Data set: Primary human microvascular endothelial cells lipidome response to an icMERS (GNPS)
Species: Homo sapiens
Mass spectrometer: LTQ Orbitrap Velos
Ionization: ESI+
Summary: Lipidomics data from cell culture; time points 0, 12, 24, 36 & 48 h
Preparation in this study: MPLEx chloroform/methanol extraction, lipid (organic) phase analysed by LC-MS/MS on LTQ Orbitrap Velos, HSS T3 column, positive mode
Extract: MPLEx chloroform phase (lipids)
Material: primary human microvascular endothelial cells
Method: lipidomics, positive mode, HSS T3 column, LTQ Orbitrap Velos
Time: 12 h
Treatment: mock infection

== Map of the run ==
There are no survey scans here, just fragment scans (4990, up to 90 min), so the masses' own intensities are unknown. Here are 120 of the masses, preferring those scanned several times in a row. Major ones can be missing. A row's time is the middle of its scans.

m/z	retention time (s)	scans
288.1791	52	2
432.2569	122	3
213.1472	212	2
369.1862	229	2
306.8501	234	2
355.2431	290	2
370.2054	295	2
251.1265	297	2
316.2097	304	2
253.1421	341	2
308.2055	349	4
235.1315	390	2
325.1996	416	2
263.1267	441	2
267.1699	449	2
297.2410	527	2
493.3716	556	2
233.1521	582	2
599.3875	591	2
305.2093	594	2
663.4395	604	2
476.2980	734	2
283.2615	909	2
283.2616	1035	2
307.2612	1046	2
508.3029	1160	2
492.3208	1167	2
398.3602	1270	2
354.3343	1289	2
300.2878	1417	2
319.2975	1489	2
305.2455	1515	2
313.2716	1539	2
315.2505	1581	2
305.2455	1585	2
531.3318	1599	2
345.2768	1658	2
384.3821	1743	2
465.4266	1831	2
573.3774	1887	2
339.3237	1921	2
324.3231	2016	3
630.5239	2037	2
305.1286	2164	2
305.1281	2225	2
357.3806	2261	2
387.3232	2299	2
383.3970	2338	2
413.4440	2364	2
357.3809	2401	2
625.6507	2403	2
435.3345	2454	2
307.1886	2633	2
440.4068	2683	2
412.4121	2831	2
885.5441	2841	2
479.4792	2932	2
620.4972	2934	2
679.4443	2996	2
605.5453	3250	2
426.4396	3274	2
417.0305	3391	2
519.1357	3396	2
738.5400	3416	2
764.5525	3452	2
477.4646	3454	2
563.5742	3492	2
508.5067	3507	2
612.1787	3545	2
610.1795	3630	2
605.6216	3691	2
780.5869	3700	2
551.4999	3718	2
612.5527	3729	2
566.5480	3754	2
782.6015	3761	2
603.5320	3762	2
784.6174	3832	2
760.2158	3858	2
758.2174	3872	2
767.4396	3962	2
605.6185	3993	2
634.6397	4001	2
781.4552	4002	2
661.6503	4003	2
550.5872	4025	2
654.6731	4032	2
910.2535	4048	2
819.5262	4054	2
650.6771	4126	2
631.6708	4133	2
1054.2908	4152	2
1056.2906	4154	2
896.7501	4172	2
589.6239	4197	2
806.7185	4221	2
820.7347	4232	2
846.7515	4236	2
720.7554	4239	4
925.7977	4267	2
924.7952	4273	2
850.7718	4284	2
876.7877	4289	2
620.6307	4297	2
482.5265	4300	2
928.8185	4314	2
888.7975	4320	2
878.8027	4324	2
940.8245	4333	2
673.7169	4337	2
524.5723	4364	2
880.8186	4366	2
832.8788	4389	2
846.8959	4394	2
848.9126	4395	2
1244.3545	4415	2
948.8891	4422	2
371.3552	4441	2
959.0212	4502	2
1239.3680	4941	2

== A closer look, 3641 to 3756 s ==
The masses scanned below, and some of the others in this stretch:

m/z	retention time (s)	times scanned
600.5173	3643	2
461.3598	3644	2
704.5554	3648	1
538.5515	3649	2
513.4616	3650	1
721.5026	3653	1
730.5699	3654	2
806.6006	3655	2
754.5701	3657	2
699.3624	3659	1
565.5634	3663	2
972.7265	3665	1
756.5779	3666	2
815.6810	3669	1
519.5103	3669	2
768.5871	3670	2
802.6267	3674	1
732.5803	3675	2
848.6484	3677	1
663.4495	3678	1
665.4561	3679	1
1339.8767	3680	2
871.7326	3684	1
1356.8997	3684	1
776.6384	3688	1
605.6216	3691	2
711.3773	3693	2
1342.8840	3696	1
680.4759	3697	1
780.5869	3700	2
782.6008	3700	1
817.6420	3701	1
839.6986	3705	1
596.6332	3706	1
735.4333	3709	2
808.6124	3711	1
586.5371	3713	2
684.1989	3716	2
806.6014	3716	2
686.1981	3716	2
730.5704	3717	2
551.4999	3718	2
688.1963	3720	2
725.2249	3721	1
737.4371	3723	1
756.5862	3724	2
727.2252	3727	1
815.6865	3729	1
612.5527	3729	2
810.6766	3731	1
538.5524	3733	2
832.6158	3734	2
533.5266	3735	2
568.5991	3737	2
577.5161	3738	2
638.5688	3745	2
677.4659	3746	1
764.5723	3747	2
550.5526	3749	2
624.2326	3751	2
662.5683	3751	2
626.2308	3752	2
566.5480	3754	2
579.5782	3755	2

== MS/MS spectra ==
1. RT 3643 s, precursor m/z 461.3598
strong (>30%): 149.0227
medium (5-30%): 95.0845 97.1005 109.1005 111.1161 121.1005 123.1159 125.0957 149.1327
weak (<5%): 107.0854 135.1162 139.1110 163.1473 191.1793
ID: The ion is C29H49O4+. Estimated probability 0.94.
Peaks:
- 149.1327: C11H17+
- 149.0227: C8H5O3+
- 135.1162: C10H15+
- 125.0957: C8H13O+
- 123.1159: C9H15+
- 121.1005: C9H13+
- 111.1161: C8H15+
- 109.1005: C8H13+
- 107.0854: C8H11+
- 97.1005: C7H13+
- 95.0845: C7H11+

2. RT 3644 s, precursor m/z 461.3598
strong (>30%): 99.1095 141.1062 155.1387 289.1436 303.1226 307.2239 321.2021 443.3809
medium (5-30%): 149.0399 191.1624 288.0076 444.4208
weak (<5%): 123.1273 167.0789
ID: Best ion formula, uncertain: C29H49O4+. Much of the strong signal is not assigned to this ion.

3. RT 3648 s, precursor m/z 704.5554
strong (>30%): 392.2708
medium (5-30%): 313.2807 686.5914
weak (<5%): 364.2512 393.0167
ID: Best ion formula, uncertain: C39H79NO7P+. A better scan would help confirm this.

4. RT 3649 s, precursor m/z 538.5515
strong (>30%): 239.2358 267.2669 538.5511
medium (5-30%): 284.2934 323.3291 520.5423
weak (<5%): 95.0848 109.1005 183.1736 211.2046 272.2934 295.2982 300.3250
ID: Likely formula C35H71NO2 ([M+H]+, ion C35H72NO2+). Estimated probability 0.77.
Peaks:
- 538.5511: C35H72NO2+ precursor
- 520.5423: C35H70NO+ (loss of H2O)
- 323.3291: C22H43O+
- 300.3250: C19H42NO+
- 284.2934: C18H38NO+
- 267.2669: C18H35O+
- 239.2358: C16H31O+

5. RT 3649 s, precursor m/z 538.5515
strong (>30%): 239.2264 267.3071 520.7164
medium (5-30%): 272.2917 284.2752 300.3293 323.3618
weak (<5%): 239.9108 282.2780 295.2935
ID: The ion is C35H72NO2+. A better scan would help confirm this.

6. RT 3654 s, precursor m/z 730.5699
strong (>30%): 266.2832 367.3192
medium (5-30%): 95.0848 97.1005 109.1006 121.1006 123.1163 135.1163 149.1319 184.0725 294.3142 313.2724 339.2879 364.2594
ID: The ion is C41H81NO7P+. Estimated probability 0.99. Class: Glycerophospholipids.
Peaks:
- 367.3192: C23H43O3+
- 364.2594: C18H39NO4P+
- 339.2879: C21H39O3+
- 313.2724: C19H37O3+
- 294.3142: C20H40N+
- 266.2832: C18H36N+
- 184.0725: C5H15NO4P+
- 149.1319: C11H17+
- 135.1163: C10H15+
- 123.1163: C9H15+
- 121.1006: C9H13+
- 109.1006: C8H13+
- 97.1005: C7H13+
- 95.0848: C7H11+

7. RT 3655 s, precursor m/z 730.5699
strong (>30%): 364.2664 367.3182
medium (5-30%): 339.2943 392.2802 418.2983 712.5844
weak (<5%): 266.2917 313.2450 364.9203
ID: The ion is C41H81NO7P+.

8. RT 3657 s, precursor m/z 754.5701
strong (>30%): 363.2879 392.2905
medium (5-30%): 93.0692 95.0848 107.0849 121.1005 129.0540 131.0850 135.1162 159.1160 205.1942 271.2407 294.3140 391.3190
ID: The ion is C43H81NO7P+. Estimated probability 1.00. Class: Glycerophospholipids.
Peaks:
- 392.2905: C20H43NO4P+
- 391.3190: C25H43O3+
- 363.2879: C23H39O3+
- 294.3140: C20H40N+
- 271.2407: C20H31+
- 205.1942: C15H25+
- 159.1160: C12H15+
- 135.1162: C10H15+
- 131.0850: C10H11+
- 129.0540: C6H9O3+
- 121.1005: C9H13+
- 107.0849: C8H11+
- 95.0848: C7H11+
- 93.0692: C7H9+

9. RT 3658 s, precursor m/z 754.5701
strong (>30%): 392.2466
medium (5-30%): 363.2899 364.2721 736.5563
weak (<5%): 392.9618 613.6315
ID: Best ion formula, uncertain: C43H81NO7P+. Estimated probability 0.82. Class: Glycerophospholipids.
Peaks:
- 363.2899: C26H37N+•

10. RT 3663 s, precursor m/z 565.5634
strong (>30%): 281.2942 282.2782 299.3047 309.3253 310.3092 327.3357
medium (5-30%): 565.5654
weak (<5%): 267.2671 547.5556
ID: [M+H]+ of C36H72N2O2; probably N-[2-(hexadecanoylamino)ethyl]octadecanamide, CCCCCCCCCCCCCCCCCC(=O)NCCNC(=O)CCCCCCCCCCCCCCC or a near isomer. Estimated probability 0.73. Class: Fatty Acyls.
Peaks:
- 565.5654: C36H73N2O2+ precursor
- 327.3357: C20H43N2O+
- 310.3092: C20H40NO+
- 309.3253: C20H41N2+
- 299.3047: C18H39N2O+
- 282.2782: C18H36NO+
- 281.2942: C18H37N2+

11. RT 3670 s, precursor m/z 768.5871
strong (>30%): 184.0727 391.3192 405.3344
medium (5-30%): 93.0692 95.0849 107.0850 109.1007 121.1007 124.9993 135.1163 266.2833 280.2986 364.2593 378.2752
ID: Best ion formula, uncertain: C44H83NO7P+.
Peaks:
- 405.3344: C26H45O3+
- 391.3192: C25H43O3+
- 378.2752: C19H41NO4P+
- 364.2593: C18H39NO4P+
- 280.2986: C19H38N+
- 266.2833: C18H36N+
- 184.0727: C5H15NO4P+
- 135.1163: C10H15+
- 124.9993: C2H6O4P+
- 121.1007: C9H13+
- 109.1007: C8H13+
- 107.0850: C8H11+
- 95.0849: C7H11+
- 93.0692: C7H9+

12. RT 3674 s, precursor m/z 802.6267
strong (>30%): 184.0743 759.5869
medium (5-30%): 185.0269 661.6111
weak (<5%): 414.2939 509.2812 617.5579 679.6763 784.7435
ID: The ion is C45H89NO8P+. Estimated probability 0.98. Class: Glycerophospholipids.
Peaks:
- 759.5869: C43H84O8P+ (loss of C2H5N)
- 661.6111: C43H81O4+
- 617.5579: C37H78O4P+

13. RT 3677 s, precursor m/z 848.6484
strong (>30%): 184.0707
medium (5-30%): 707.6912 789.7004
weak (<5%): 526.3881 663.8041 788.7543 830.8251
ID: The ion is C50H91NO7P+.

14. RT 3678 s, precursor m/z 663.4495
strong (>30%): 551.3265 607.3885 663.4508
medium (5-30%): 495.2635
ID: Likely Tris(2,4-di-tert-butylphenyl)phosphate, CC(C)(C)c1ccc(OP(=O)(Oc2ccc(C(C)(C)C)cc2C(C)(C)C)Oc2ccc(C(C)(C)C)cc2C(C)(C)C)c(C(C)(C)C)c1 (C42H63O4P, [M+H]+). Estimated probability 0.78. Class: Organic phosphoric acids and derivatives.
Possible structures for C42H63O4P [M+H]+ (probability):
- Tris(2,4-di-tert-butylphenyl)phosphate, CC(C)(C)c1ccc(OP(=O)(Oc2ccc(C(C)(C)C)cc2C(C)(C)C)Oc2ccc(C(C)(C)C)cc2C(C)(C)C)c(C(C)(C)C)c1 (0.78)
- none of these (0.22)
Peaks:
- 663.4508: C42H64O4P+ precursor
- 607.3885: C38H56O4P+ (loss of C4H8)
- 551.3265: C34H48O4P+
- 495.2635: C30H40O4P+

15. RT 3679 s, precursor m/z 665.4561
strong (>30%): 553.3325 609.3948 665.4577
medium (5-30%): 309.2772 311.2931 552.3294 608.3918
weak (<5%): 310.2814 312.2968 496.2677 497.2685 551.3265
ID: Best ion formula, uncertain: C42H64O4P+. What was isolated is the M+2 isotope of that ion.

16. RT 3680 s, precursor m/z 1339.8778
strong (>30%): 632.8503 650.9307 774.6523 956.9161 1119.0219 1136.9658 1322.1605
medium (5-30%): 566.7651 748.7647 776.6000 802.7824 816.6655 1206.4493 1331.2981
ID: Best ion formula, uncertain: C68H127N2O23+. This ion alone may not settle the call. Much of the strong signal is not assigned to this ion.

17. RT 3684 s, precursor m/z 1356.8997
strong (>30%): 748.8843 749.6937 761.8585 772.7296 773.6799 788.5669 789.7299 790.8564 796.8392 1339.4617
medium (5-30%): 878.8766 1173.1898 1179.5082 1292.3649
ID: Best ion formula, uncertain: C68H130N3O23+. This ion alone may not settle the call. Much of the strong signal is not assigned to this ion.

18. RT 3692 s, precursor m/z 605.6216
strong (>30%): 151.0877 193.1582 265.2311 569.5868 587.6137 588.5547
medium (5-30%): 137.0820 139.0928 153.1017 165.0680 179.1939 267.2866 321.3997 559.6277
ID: Best ion formula, uncertain: C41H81O2+. A better scan would help confirm this.

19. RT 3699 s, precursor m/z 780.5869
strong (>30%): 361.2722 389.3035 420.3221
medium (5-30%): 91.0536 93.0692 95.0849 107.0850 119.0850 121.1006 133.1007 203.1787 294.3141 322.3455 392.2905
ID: The ion is C45H83NO7P+. Estimated probability 1.00. Class: Glycerophospholipids.
Peaks:
- 420.3221: C22H47NO4P+
- 392.2905: C20H43NO4P+
- 389.3035: C25H41O3+
- 361.2722: C23H37O3+
- 322.3455: C22H44N+
- 294.3141: C20H40N+
- 203.1787: C15H23+
- 133.1007: C10H13+
- 121.1006: C9H13+
- 119.0850: C9H11+
- 107.0850: C8H11+
- 95.0849: C7H11+
- 93.0692: C7H9+
- 91.0536: C7H7+

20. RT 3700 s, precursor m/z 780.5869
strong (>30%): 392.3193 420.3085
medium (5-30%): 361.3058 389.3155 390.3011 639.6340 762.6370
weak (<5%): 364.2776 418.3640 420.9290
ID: Best ion formula, uncertain: C45H83NO7P+. A better scan would help confirm this. Estimated probability 0.73.
Peaks:
- 420.3085: C25H42NO4+
- 389.3155: C22H46O3P+

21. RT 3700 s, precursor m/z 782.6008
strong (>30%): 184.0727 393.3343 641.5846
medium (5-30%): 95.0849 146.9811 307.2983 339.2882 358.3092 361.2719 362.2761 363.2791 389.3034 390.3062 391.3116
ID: Best ion formula, uncertain: C45H85NO7P+. Estimated probability 0.90. Class: Glycerophospholipids. A better scan would help confirm this.
Peaks:
- 641.5846: C43H77O3+
- 393.3343: C25H45O3+
- 389.3034: C25H41O3+
- 361.2719: C23H37O3+
- 358.3092: C24H40NO+
- 339.2882: C21H39O3+
- 307.2983: C21H39O+
- 184.0727: C5H15NO4P+
- 95.0849: C7H11+

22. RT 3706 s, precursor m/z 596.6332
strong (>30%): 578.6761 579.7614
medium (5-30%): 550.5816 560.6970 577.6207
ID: Reads as inorganic or metal-containing ion. Estimated probability 0.65.

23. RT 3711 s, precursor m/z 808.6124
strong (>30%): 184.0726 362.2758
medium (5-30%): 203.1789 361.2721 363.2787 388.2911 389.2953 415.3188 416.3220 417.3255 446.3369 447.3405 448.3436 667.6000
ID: No confident match or formula.

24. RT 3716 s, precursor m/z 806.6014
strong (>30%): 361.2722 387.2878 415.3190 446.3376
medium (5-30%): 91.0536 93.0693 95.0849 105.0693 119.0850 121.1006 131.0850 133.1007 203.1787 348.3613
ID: The ion is C47H85NO7P+. Estimated probability 0.97. Class: Glycerophospholipids.
Peaks:
- 446.3376: C24H49NO4P+
- 415.3190: C27H43O3+
- 387.2878: C25H39O3+
- 361.2722: C23H37O3+
- 348.3613: C24H46N+
- 203.1787: C15H23+
- 133.1007: C10H13+
- 131.0850: C10H11+
- 121.1006: C9H13+
- 119.0850: C9H11+
- 105.0693: C8H9+
- 95.0849: C7H11+
- 93.0693: C7H9+
- 91.0536: C7H7+

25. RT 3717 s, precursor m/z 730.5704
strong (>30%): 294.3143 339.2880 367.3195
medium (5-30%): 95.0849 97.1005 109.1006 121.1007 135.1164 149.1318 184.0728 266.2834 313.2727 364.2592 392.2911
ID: The ion is C41H81NO7P+. Estimated probability 0.99. Class: Glycerophospholipids.
Peaks:
- 392.2911: C20H43NO4P+
- 367.3195: C23H43O3+
- 364.2592: C18H39NO4P+
- 339.2880: C21H39O3+
- 313.2727: C19H37O3+
- 294.3143: C20H40N+
- 266.2834: C18H36N+
- 184.0728: C5H15NO4P+
- 149.1318: C11H17+
- 135.1164: C10H15+
- 121.1007: C9H13+
- 109.1006: C8H13+
- 97.1005: C7H13+
- 95.0849: C7H11+

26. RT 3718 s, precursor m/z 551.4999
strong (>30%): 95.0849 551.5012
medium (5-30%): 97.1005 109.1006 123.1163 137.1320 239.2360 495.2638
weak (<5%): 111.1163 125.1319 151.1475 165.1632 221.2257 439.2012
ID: The ion is C35H67O4+. Estimated probability 1.00. Class: Glycerolipids.
Peaks:
- 551.5012: C35H67O4+ precursor
- 239.2360: C16H31O+
- 221.2257: C16H29+
- 165.1632: C12H21+
- 151.1475: C11H19+
- 137.1320: C10H17+
- 125.1319: C9H17+
- 123.1163: C9H15+
- 111.1163: C8H15+
- 109.1006: C8H13+
- 97.1005: C7H13+
- 95.0849: C7H11+

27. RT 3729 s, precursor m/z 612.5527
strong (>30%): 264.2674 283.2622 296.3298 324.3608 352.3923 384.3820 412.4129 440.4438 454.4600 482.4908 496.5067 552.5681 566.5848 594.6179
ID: The ion is C37H74NO5+. Estimated probability 1.00. Class: Glycerolipids.
Peaks:
- 496.5067: C32H66NO2+
- 482.4908: C31H64NO2+
- 454.4600: C29H60NO2+
- 440.4438: C28H58NO2+
- 412.4129: C26H54NO2+
- 384.3820: C24H50NO2+
- 352.3923: C24H50N+
- 324.3608: C22H46N+
- 296.3298: C20H42N+
- 283.2622: C18H35O2+
- 264.2674: C18H34N+

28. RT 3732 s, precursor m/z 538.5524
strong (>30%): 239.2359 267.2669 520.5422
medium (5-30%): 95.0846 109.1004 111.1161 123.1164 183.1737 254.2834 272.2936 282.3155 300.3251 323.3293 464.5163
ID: The ion is C35H72NO2+. Estimated probability 0.93.
Peaks:
- 520.5422: C35H70NO+ (loss of H2O)
- 464.5163: C32H66N+ (loss of C3H6O2)
- 323.3293: C22H43O+
- 300.3251: C19H42NO+
- 272.2936: C17H38NO+
- 267.2669: C18H35O+
- 254.2834: C17H36N+
- 239.2359: C16H31O+
- 183.1737: C12H23O+
- 123.1164: C9H15+
- 111.1161: C8H15+
- 109.1004: C8H13+
- 95.0846: C7H11+

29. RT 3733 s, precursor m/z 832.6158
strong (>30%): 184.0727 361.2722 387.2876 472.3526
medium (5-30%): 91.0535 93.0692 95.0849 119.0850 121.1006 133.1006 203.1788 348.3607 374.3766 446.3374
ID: The ion is C49H87NO7P+. Estimated probability 0.97. Class: Glycerophospholipids.
Peaks:
- 472.3526: C26H51NO4P+
- 446.3374: C24H49NO4P+
- 387.2876: C25H39O3+
- 374.3766: C26H48N+
- 361.2722: C23H37O3+
- 348.3607: C24H46N+
- 203.1788: C15H23+
- 184.0727: C5H15NO4P+
- 133.1006: C10H13+
- 121.1006: C9H13+
- 119.0850: C9H11+
- 95.0849: C7H11+
- 93.0692: C7H9+
- 91.0535: C7H7+

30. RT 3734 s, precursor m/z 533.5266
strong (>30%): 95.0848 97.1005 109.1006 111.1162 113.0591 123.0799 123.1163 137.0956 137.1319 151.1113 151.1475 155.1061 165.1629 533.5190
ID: The ion is C36H69O2+. Estimated probability 0.93.
Peaks:
- 165.1629: C12H21+
- 155.1061: C9H15O2+
- 151.1475: C11H19+
- 151.1113: C10H15O+
- 137.1319: C10H17+
- 137.0956: C9H13O+
- 123.1163: C9H15+
- 123.0799: C8H11O+
- 113.0591: C6H9O2+
- 111.1162: C8H15+
- 109.1006: C8H13+
- 97.1005: C7H13+
- 95.0848: C7H11+

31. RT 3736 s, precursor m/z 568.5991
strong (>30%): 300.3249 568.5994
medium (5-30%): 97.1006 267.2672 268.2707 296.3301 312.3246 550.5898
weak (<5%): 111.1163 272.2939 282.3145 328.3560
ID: Best formula C37H77NO2 as [M+H]+; not identified further.
Peaks:
- 568.5994: C37H78NO2+ precursor
- 550.5898: C37H76NO+ (loss of H2O)
- 312.3246: C20H42NO+
- 300.3249: C19H42NO+
- 296.3301: C20H42N+
- 267.2672: C18H35O+
- 97.1006: C7H13+

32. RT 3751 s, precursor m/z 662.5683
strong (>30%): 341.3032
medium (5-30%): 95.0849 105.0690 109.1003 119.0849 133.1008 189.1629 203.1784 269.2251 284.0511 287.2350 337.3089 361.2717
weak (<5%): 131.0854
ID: C41H72O5, seen as [M+NH4]+: DG 18:0_20:4. (diacylglycerol).
Peaks:
- 361.2717: C23H37O3+
- 341.3032: C21H41O3+
- 287.2350: C20H31O+
- 269.2251: C20H29+
- 203.1784: C15H23+
- 189.1629: C14H21+
- 133.1008: C10H13+
- 131.0854: C10H11+
- 119.0849: C9H11+
- 109.1003: C8H13+
- 105.0690: C8H9+
- 95.0849: C7H11+

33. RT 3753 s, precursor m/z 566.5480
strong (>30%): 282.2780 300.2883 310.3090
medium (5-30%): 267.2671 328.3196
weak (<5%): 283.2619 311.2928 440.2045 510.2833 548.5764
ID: Likely formula C36H71NO3 ([M+H]+, ion C36H72NO3+). Estimated probability 0.99. Class: Fatty Acyls.
Possible structures for C36H71NO3 [M+H]+ (probability):
- N-hexadecanoyl-N-(2-hydroxyethyl)octadecanamide, CCCCCCCCCCCCCCCCCC(=O)N(CCO)C(=O)CCCCCCCCCCCCCCC (0.06)
- CCCCCCCCCCCCCCCCCC(=O)NCCOC(=O)CCCCCCCCCCCCCCC (in silico) (0.03)
- CCCCCCCCCCCCCCCCCC(=O)OCCNC(=O)CCCCCCCCCCCCCCC (in silico) (0.03)
- none of these (0.88)
Peaks:
- 328.3196: C20H42NO2+
- 310.3090: C20H40NO+
- 300.2883: C18H38NO2+
- 283.2619: C18H35O2+
- 282.2780: C18H36NO+
- 267.2671: C18H35O+

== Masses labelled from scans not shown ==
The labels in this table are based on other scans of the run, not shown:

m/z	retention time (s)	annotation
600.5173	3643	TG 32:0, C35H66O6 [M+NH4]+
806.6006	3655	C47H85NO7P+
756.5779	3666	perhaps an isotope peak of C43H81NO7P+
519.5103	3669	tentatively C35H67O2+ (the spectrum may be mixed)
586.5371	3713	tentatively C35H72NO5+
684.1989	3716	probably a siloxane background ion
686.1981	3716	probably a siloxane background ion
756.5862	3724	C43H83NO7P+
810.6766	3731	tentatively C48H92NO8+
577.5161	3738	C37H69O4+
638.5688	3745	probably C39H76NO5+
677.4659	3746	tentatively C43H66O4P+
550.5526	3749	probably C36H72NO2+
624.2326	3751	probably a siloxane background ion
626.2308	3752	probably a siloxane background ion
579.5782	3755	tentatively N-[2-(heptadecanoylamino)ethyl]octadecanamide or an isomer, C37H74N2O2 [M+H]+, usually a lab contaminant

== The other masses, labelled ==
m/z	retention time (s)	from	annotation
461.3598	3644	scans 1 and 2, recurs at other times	C29H49O4+ (perhaps background, or a peak's tail)
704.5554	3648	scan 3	tentatively C39H79NO7P+
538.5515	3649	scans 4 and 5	probably C35H71NO2 [M+H]+
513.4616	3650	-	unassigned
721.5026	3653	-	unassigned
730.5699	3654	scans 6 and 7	C41H81NO7P+
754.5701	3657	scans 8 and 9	C43H81NO7P+
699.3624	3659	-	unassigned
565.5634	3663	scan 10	likely N-[2-(hexadecanoylamino)ethyl]octadecanamide or an isomer, C36H72N2O2 [M+H]+, usually a lab contaminant
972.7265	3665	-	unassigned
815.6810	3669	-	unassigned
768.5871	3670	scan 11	tentatively C44H83NO7P+
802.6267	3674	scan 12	C45H89NO8P+
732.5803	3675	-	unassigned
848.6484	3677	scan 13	probably C50H91NO7P+
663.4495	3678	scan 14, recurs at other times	likely Tris(2,4-di-tert-butylphenyl)phosphate, C42H63O4P [M+H]+, usually a lab contaminant (perhaps background, or a peak's tail)
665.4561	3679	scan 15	perhaps an isotope peak of C42H64O4P+
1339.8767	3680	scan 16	tentatively C68H127N2O23+ (the spectrum may be mixed)
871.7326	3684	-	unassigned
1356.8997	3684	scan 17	tentatively C68H130N3O23+ (the spectrum may be mixed)
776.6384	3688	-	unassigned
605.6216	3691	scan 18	tentatively C41H81O2+
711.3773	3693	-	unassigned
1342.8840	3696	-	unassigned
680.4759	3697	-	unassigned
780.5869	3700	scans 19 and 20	C45H83NO7P+
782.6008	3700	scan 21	tentatively C45H85NO7P+
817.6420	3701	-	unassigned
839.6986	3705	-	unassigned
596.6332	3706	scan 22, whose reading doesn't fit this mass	unassigned
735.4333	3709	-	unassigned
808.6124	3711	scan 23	unassigned
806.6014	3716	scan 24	C47H85NO7P+
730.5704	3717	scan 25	C41H81NO7P+
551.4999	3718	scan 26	C35H67O4+
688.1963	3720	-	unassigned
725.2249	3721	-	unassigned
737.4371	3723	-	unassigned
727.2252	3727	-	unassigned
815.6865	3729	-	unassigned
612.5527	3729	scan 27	C37H74NO5+
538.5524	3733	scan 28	C35H72NO2+
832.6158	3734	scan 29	C49H87NO7P+
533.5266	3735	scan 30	C36H69O2+
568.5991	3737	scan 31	probably C37H77NO2 [M+H]+
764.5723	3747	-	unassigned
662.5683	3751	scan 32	putatively DG 18:0_20:4, C41H72O5 [M+NH4]+
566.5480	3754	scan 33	probably C36H71NO3 [M+H]+